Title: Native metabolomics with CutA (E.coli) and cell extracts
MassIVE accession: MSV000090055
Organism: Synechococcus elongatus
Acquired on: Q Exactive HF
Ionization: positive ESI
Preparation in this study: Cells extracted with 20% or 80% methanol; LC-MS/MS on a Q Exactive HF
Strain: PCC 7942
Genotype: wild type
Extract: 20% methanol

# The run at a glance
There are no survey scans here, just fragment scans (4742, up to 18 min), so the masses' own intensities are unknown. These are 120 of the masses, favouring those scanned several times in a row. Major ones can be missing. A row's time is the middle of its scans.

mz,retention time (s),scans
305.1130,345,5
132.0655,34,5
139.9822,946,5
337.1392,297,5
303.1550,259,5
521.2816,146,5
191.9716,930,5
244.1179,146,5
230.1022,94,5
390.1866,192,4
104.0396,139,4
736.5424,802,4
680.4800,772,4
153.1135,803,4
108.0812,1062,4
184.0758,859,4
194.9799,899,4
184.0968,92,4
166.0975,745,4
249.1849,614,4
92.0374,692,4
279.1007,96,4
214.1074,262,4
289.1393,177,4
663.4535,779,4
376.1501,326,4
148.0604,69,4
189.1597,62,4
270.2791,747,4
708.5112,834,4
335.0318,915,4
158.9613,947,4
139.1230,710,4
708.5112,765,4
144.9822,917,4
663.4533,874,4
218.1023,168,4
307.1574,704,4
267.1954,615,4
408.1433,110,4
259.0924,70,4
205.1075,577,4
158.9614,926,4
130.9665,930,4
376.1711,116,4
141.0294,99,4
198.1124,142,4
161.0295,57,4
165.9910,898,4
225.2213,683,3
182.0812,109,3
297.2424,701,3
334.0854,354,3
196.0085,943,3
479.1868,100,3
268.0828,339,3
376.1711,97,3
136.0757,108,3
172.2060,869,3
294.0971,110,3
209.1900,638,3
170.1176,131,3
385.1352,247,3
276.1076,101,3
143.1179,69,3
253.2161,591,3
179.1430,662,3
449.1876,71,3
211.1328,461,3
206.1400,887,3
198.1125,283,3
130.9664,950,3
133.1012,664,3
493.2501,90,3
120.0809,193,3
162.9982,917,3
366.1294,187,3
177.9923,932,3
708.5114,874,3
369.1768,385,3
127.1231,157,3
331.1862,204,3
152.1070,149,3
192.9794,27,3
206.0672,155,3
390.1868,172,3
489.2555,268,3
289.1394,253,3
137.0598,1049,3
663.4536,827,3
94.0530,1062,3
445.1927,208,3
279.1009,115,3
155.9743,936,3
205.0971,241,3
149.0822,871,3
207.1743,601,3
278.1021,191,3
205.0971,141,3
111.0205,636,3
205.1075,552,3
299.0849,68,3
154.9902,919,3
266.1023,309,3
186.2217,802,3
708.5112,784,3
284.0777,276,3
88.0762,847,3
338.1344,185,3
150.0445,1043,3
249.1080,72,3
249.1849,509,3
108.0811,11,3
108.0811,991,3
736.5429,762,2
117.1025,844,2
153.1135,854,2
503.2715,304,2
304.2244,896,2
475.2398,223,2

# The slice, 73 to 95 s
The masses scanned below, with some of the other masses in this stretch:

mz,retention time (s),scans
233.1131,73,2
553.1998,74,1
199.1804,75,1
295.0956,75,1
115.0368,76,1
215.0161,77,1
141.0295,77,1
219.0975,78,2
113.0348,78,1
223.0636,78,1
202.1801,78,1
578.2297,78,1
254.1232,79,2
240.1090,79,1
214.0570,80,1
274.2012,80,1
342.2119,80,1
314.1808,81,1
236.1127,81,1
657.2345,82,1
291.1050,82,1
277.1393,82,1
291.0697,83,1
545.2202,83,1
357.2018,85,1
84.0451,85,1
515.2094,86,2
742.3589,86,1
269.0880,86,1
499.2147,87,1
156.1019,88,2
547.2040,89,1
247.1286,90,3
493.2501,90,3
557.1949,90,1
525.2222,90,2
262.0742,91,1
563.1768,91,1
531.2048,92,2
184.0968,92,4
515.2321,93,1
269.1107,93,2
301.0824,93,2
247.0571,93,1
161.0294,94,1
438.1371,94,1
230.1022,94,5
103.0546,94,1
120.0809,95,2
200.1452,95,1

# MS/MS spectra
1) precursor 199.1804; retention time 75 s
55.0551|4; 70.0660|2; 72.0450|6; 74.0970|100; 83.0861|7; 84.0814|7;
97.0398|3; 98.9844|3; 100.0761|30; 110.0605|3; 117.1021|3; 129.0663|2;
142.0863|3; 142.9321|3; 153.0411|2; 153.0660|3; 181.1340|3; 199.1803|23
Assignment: Assigned ions: 100.0761 C5H10NO+, 84.0814 C5H10N+, 83.0861 C6H11+, 74.0970 C4H12N+. C11H23N2O+; most likely C11H22N2O as [M+H]+. No structure assigned. Estimated probability 0.94.
Ranked candidates for C11H22N2O [M+H]+: 3-cyclohexyl-1,1-diethylurea, CCN(CC)C(=O)NC1CCCCC1, p=20% | not listed, p=80%

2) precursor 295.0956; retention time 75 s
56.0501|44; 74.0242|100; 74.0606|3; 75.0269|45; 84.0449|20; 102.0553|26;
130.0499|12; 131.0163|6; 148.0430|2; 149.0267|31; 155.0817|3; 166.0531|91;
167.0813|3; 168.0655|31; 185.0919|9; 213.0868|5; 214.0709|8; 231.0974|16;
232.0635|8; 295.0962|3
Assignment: Mass differences fit C5H7NO3 to 166.0531. Assigned product ions: 166.0531 C5H12NO3S+, 74.0242 C2H4NO2+, 56.0501 C3H6N+. [M+H]+ of C10H18N2O6S; a weak lead is gamma-Glutamyl-methionine sulfoxide, C[S+]([O-])CCC(NC(=O)CCC(N)C(=O)O)C(=O)O or something close to it. Estimated probability 0.52. Class: Carboxylic acids and derivatives.
Ranked candidates for C10H18N2O6S [M+H]+: gamma-Glutamyl-methionine sulfoxide, C[S+]([O-])CCC(NC(=O)CCC(N)C(=O)O)C(=O)O, p=34% | C[S+]([O-])CCC(NC(=O)C(N)CCC(=O)O)C(=O)O, p=4% | not listed, p=62%

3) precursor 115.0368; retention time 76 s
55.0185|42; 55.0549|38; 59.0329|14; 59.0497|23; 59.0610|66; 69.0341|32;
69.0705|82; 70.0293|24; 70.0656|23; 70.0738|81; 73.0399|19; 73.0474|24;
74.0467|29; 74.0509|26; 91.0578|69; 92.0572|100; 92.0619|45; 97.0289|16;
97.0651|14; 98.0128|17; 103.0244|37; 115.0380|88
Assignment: Low-mass fragments fit 73.0399 C2H5N2O+, 59.0497 C3H7O+. Formula: undetermined. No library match.

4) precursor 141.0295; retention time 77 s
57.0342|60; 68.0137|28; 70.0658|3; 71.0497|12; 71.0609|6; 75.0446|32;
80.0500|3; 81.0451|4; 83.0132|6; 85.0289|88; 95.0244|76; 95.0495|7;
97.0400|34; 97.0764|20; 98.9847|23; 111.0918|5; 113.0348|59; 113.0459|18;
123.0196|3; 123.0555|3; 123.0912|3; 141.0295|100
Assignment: Mass differences fit CO to 113.0348, CO2 to 97.0400, CH2O2 to 95.0244. Tentative composition C5H5N2O3+. The call may need more than this one scan. Estimated probability 0.84.
Ranked candidates for C5H4N2O3 [M+H]+: 6-oxo-1H-pyrimidine-4-carboxylic acid, O=C(O)c1cc(=O)[nH]cn1, p=6% | 5-hydroxypyrazine-2-carboxylic acid, O=C(O)c1c[nH]c(=O)cn1, p=5% | 3-oxo-2H-pyrazine-2-carboxylic acid, O=C(O)C1N=CC=NC1=O, p=4% | 4-oxo-5H-pyrimidine-2-carboxylic acid, O=C1CC=NC(C(=O)O)=N1, p=3% | 4-oxo-5H-pyrimidine-5-carboxylic acid, O=C(O)C1C=NC=NC1=O, p=3% | not listed, p=79%

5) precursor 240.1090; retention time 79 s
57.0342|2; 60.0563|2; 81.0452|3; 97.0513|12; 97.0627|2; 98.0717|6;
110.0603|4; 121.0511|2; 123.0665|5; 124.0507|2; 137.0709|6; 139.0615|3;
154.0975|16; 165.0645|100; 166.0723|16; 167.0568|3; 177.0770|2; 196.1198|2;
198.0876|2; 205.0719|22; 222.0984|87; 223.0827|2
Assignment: Fragments: 222.0984 C9H12N5O2+, 205.0719 C9H9N4O2+, 166.0723 C6H8N5O+, 154.0975 C7H12N3O+, 137.0709 C7H9N2O+, 98.0717 C4H8N3+. C9H14N5O3+; most likely C9H13N5O3 as [M+H]+. No structure assigned. Estimated probability 0.99.
Ranked candidates for C9H13N5O3 [M+H]+: 6-Lactoyltetrahydropterin, CC(O)C(=O)C1CNc2[nH]c(N)nc(=O)c2N1, p=24% | not listed, p=76%

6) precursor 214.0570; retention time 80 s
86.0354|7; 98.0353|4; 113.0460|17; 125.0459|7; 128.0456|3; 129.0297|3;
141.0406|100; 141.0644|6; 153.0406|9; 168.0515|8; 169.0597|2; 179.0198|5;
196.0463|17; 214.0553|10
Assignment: Fragments: 196.0463 C6H6N5O3+, 168.0515 C5H6N5O2+, 153.0406 C5H5N4O2+, 141.0406 C4H5N4O2+, 125.0459 C4H5N4O+. C6H8N5O4+; most likely C6H7N5O4 as [M+H]+. No structure assigned. Estimated probability 0.94.

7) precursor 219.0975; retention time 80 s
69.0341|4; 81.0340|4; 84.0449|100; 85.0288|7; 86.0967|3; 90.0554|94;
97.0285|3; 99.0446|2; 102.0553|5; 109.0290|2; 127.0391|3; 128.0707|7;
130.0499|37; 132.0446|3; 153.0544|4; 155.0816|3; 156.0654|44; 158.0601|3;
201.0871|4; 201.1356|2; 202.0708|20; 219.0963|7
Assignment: Fragment formulas: 202.0708 C8H12NO5+, 156.0654 C7H10NO3+, 130.0499 C5H8NO3+, 90.0554 C3H8NO2+, 85.0288 C4H5O2+, 84.0449 C4H6NO+. C8H15N2O5+; most likely C8H14N2O5 as [M+H]+. No structure assigned. Estimated probability 0.98. Class: Carboxylic acids and derivatives.
Ranked candidates for C8H14N2O5 [M+H]+: CC(NC(=O)CCC(N)C(=O)O)C(=O)O, p=33% | not listed, p=67%

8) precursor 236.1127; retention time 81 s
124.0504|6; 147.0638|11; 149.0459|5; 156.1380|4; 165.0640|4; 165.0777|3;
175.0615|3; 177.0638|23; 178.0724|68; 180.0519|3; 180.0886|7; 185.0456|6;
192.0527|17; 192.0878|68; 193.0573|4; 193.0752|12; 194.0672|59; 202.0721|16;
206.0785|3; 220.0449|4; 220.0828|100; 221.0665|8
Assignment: Composition C9H18NO6+; not identified further. This ion alone may not settle the call. Estimated probability 0.94.

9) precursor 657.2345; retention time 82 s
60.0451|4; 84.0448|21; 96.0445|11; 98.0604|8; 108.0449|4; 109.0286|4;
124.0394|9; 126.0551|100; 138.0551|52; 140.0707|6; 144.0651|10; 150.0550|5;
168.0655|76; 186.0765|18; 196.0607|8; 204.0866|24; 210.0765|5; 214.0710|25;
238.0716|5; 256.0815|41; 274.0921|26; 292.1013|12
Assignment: Assigned ions: 168.0655 C8H10NO3+, 138.0551 C7H8NO2+, 126.0551 C6H8NO2+. Composition C25H41N2O18+; not identified further. Estimated probability 1.00. Class: Organooxygen compounds.

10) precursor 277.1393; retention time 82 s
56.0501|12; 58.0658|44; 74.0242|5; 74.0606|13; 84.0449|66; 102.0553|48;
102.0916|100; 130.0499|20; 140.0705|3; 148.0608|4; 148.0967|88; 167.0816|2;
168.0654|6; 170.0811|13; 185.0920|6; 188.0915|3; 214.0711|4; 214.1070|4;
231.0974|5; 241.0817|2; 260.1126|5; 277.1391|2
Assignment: Assigned ions: 148.0967 C6H14NO3+, 102.0916 C5H12NO+, 84.0449 C4H6NO+. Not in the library, but it fragments like gamma-Glutamylleucine (CC(C)CC(NC(=O)CCC(N)C(=O)O)C(=O)O) offset by +15.9949 = +O. Likely C11H20N2O6, observed as [M+H]+. The scaffold is a hypothesis.

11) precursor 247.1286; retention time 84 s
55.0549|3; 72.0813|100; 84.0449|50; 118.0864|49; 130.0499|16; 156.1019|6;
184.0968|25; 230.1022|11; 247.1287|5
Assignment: Assigned product ions: 84.0449 C4H6NO+, 72.0813 C4H10N+. Composition C10H19N2O5+; not identified further. Estimated probability 1.00. Class: Carboxylic acids and derivatives.

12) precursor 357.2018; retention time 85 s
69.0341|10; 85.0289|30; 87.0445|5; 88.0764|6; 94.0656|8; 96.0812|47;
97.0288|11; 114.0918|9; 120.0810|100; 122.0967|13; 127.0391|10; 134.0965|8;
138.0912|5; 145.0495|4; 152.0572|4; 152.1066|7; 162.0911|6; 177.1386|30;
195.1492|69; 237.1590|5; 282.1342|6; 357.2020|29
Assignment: Assigned product ions: 195.1492 C11H19N2O+, 120.0810 C8H10N+. Tentative composition C17H29N2O6+. Estimated probability 0.70.

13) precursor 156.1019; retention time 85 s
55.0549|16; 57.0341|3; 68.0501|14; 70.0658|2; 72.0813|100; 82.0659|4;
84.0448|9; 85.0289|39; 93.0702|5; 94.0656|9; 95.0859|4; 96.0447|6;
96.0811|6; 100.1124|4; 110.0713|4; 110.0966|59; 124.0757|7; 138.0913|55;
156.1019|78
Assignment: Assigned product ions: 138.0913 C8H12NO+, 110.0966 C7H12N+, 85.0289 C4H5O2+, 72.0813 C4H10N+, 68.0501 C4H6N+, 55.0549 C4H7+. Composition C8H14NO2+; not identified further. Estimated probability 0.99.

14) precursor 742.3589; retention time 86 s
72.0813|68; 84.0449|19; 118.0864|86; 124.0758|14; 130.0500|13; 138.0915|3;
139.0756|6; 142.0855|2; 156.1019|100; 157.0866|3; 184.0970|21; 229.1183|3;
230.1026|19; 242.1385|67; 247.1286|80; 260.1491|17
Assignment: Low-mass fragments fit 156.1019 C8H14NO2+, 124.0758 C7H10NO+, 118.0864 C5H12NO2+, 84.0449 C4H6NO+, 72.0813 C4H10N+. Formula: undetermined. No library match.

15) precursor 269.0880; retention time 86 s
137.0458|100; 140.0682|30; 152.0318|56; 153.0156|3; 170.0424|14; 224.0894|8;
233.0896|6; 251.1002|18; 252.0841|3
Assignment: Mass differences fit C5H8O4 to 137.0458. Low-mass fragments fit 137.0458 C5H5N4O+. Formula: undetermined. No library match.

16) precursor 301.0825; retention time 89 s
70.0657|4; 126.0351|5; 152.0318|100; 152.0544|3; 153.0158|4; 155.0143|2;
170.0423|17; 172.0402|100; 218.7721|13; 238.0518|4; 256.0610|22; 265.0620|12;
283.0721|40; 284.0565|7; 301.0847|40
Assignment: Mass differences fit H2O to 283.0721, 2 H2O to 265.0620, CH3NO to 256.0610, C5H7NO3 to 172.0402. Peaks explained: 172.0402 C5H11NNaO2S+, 152.0318 C5H7NNaO3+. [M+Na]+ of C10H18N2O5S; best candidate, uncertain: gamma-Glutamylmethionine, CSCCC(NC(=O)CCC(N)C(=O)O)C(=O)O. Estimated probability 0.63. Class: Carboxylic acids and derivatives.
Ranked candidates for C10H18N2O5S [M+Na]+: gamma-Glutamylmethionine, CSCCC(NC(=O)CCC(N)C(=O)O)C(=O)O, p=63% | not listed, p=37%

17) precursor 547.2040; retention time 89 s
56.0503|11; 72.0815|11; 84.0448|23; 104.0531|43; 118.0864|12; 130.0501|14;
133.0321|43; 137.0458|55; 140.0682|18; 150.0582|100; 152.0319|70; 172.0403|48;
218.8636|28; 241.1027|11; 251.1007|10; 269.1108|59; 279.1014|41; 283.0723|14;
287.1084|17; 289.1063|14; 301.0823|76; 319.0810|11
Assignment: Low-mass fragments fit 137.0458 C5H5N4O+, 130.0501 C5H8NO3+, 118.0864 C5H12NO2+, 84.0448 C4H6NO+. Formula: undetermined. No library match.

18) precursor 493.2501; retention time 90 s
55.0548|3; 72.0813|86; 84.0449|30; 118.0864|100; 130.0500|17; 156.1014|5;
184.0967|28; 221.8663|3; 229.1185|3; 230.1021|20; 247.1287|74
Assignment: Fragment formulas: 247.1287 C10H19N2O5+, 118.0864 C5H12NO2+, 72.0813 C4H10N+. Composition C20H37N4O10+; not identified further. Estimated probability 0.98. Class: Carboxylic acids and derivatives.

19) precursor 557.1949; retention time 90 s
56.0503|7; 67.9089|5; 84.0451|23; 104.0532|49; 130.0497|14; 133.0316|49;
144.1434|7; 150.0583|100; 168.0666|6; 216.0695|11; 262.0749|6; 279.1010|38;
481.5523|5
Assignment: Appears at about the same time as scan 16, and together they fit one molecule, C10H18N2O5S, as [M+Na]+ there and [2M+H]+ here. [2M+H]+ of C10H18N2O5S; best candidate, uncertain: gamma-Glutamylmethionine, CSCCC(NC(=O)CCC(N)C(=O)O)C(=O)O. Estimated probability 0.52. Class: Carboxylic acids and derivatives. This ion alone may not settle the call.

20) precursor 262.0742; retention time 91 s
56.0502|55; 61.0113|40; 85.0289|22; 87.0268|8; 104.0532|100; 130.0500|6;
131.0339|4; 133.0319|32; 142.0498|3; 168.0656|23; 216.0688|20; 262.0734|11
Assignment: Assigned product ions: 104.0532 C4H10NS+, 61.0113 C2H5S+, 56.0502 C3H6N+. Composition C10H16NO5S+; not identified further. Estimated probability 0.99.
Ranked candidates for C10H15NO5S [M+H]+: CSCCC(NC(=O)C1CCC(=O)O1)C(=O)O (in silico), p=5% | CSCCC(NC(=O)C1=COCCO1)C(=O)O, p=5% | CSCCC(NC(=O)CCC(=O)C=O)C(=O)O (in silico), p=4% | not listed, p=86%

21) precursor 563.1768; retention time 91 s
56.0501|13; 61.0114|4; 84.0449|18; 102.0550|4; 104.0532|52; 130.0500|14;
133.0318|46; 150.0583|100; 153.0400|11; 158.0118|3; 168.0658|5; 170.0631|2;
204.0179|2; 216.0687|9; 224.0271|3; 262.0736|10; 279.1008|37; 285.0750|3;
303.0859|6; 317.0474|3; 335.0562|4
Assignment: Low-mass fragments fit 168.0658 C8H10NO3+, 130.0500 C5H8NO3+, 84.0449 C4H6NO+. Formula: undetermined. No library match.

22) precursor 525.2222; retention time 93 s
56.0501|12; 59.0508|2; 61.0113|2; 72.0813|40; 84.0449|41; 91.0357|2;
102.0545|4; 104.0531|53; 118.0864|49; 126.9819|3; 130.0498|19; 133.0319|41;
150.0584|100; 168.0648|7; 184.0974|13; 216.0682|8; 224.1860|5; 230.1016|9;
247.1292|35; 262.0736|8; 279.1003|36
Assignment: Low-mass fragments fit 130.0498 C5H8NO3+, 118.0864 C5H12NO2+, 84.0449 C4H6NO+, 72.0813 C4H10N+. Formula: undetermined. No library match.

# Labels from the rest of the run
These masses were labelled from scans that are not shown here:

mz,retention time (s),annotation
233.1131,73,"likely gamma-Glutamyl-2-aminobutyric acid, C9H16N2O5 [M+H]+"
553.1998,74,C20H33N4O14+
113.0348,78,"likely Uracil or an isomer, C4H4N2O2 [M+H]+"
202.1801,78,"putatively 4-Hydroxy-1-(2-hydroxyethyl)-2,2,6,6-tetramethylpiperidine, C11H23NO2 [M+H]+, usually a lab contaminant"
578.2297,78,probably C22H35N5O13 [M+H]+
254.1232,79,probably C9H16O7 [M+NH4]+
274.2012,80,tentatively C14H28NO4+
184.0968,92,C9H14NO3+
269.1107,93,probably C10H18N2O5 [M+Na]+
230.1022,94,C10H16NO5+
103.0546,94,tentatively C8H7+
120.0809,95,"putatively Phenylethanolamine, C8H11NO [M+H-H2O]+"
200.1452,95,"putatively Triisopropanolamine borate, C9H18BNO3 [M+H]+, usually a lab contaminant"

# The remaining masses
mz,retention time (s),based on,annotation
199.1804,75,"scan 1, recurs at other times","probably C11H22N2O [M+H]+ (perhaps background, or a peak's tail)"
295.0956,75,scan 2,"tentatively gamma-Glutamyl-methionine sulfoxide or an isomer, C10H18N2O6S [M+H]+"
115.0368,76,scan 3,unknown
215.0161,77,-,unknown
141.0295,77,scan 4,tentatively C5H5N2O3+
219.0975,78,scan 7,probably C8H14N2O5 [M+H]+
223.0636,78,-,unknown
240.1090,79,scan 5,probably C9H13N5O3 [M+H]+
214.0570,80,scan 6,probably C6H7N5O4 [M+H]+
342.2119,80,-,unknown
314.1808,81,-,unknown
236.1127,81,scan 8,probably C9H18NO6+
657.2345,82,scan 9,C25H41N2O18+
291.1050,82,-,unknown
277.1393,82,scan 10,probably C11H20N2O6 [M+H]+
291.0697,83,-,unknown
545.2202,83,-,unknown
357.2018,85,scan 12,tentatively C17H29N2O6+
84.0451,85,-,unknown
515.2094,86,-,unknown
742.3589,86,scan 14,unknown
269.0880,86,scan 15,unknown
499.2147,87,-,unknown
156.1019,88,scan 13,C8H14NO2+
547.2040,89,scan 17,unknown
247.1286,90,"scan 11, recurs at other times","C10H19N2O5+ (perhaps background, or a peak's tail)"
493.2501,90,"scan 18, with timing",probably [2M+H]+ of the molecule that gives 269.1107 (C10H18N2O5)
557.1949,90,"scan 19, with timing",probably [2M+H]+ of the molecule that gives 301.0824 (tentatively gamma-Glutamylmethionine)
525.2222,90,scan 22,unknown
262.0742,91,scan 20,C10H16NO5S+
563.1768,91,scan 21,unknown
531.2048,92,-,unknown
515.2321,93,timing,probably [2M+Na]+ of the molecule that gives 269.1107 (C10H18N2O5)
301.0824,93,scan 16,"tentatively gamma-Glutamylmethionine, C10H18N2O5S [M+Na]+"
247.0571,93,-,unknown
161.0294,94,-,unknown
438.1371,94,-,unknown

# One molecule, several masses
- At 93 s, 3 masses probably come from one molecule, C10H18N2O5: 269.1107 [M+Na]+, 493.2501 [2M+H]+ and 515.2321 [2M+Na]+.
- At 93 s, 2 masses probably come from one molecule, tentatively gamma-Glutamylmethionine (C10H18N2O5S): 301.0824 [M+Na]+ and 557.1949 [2M+H]+.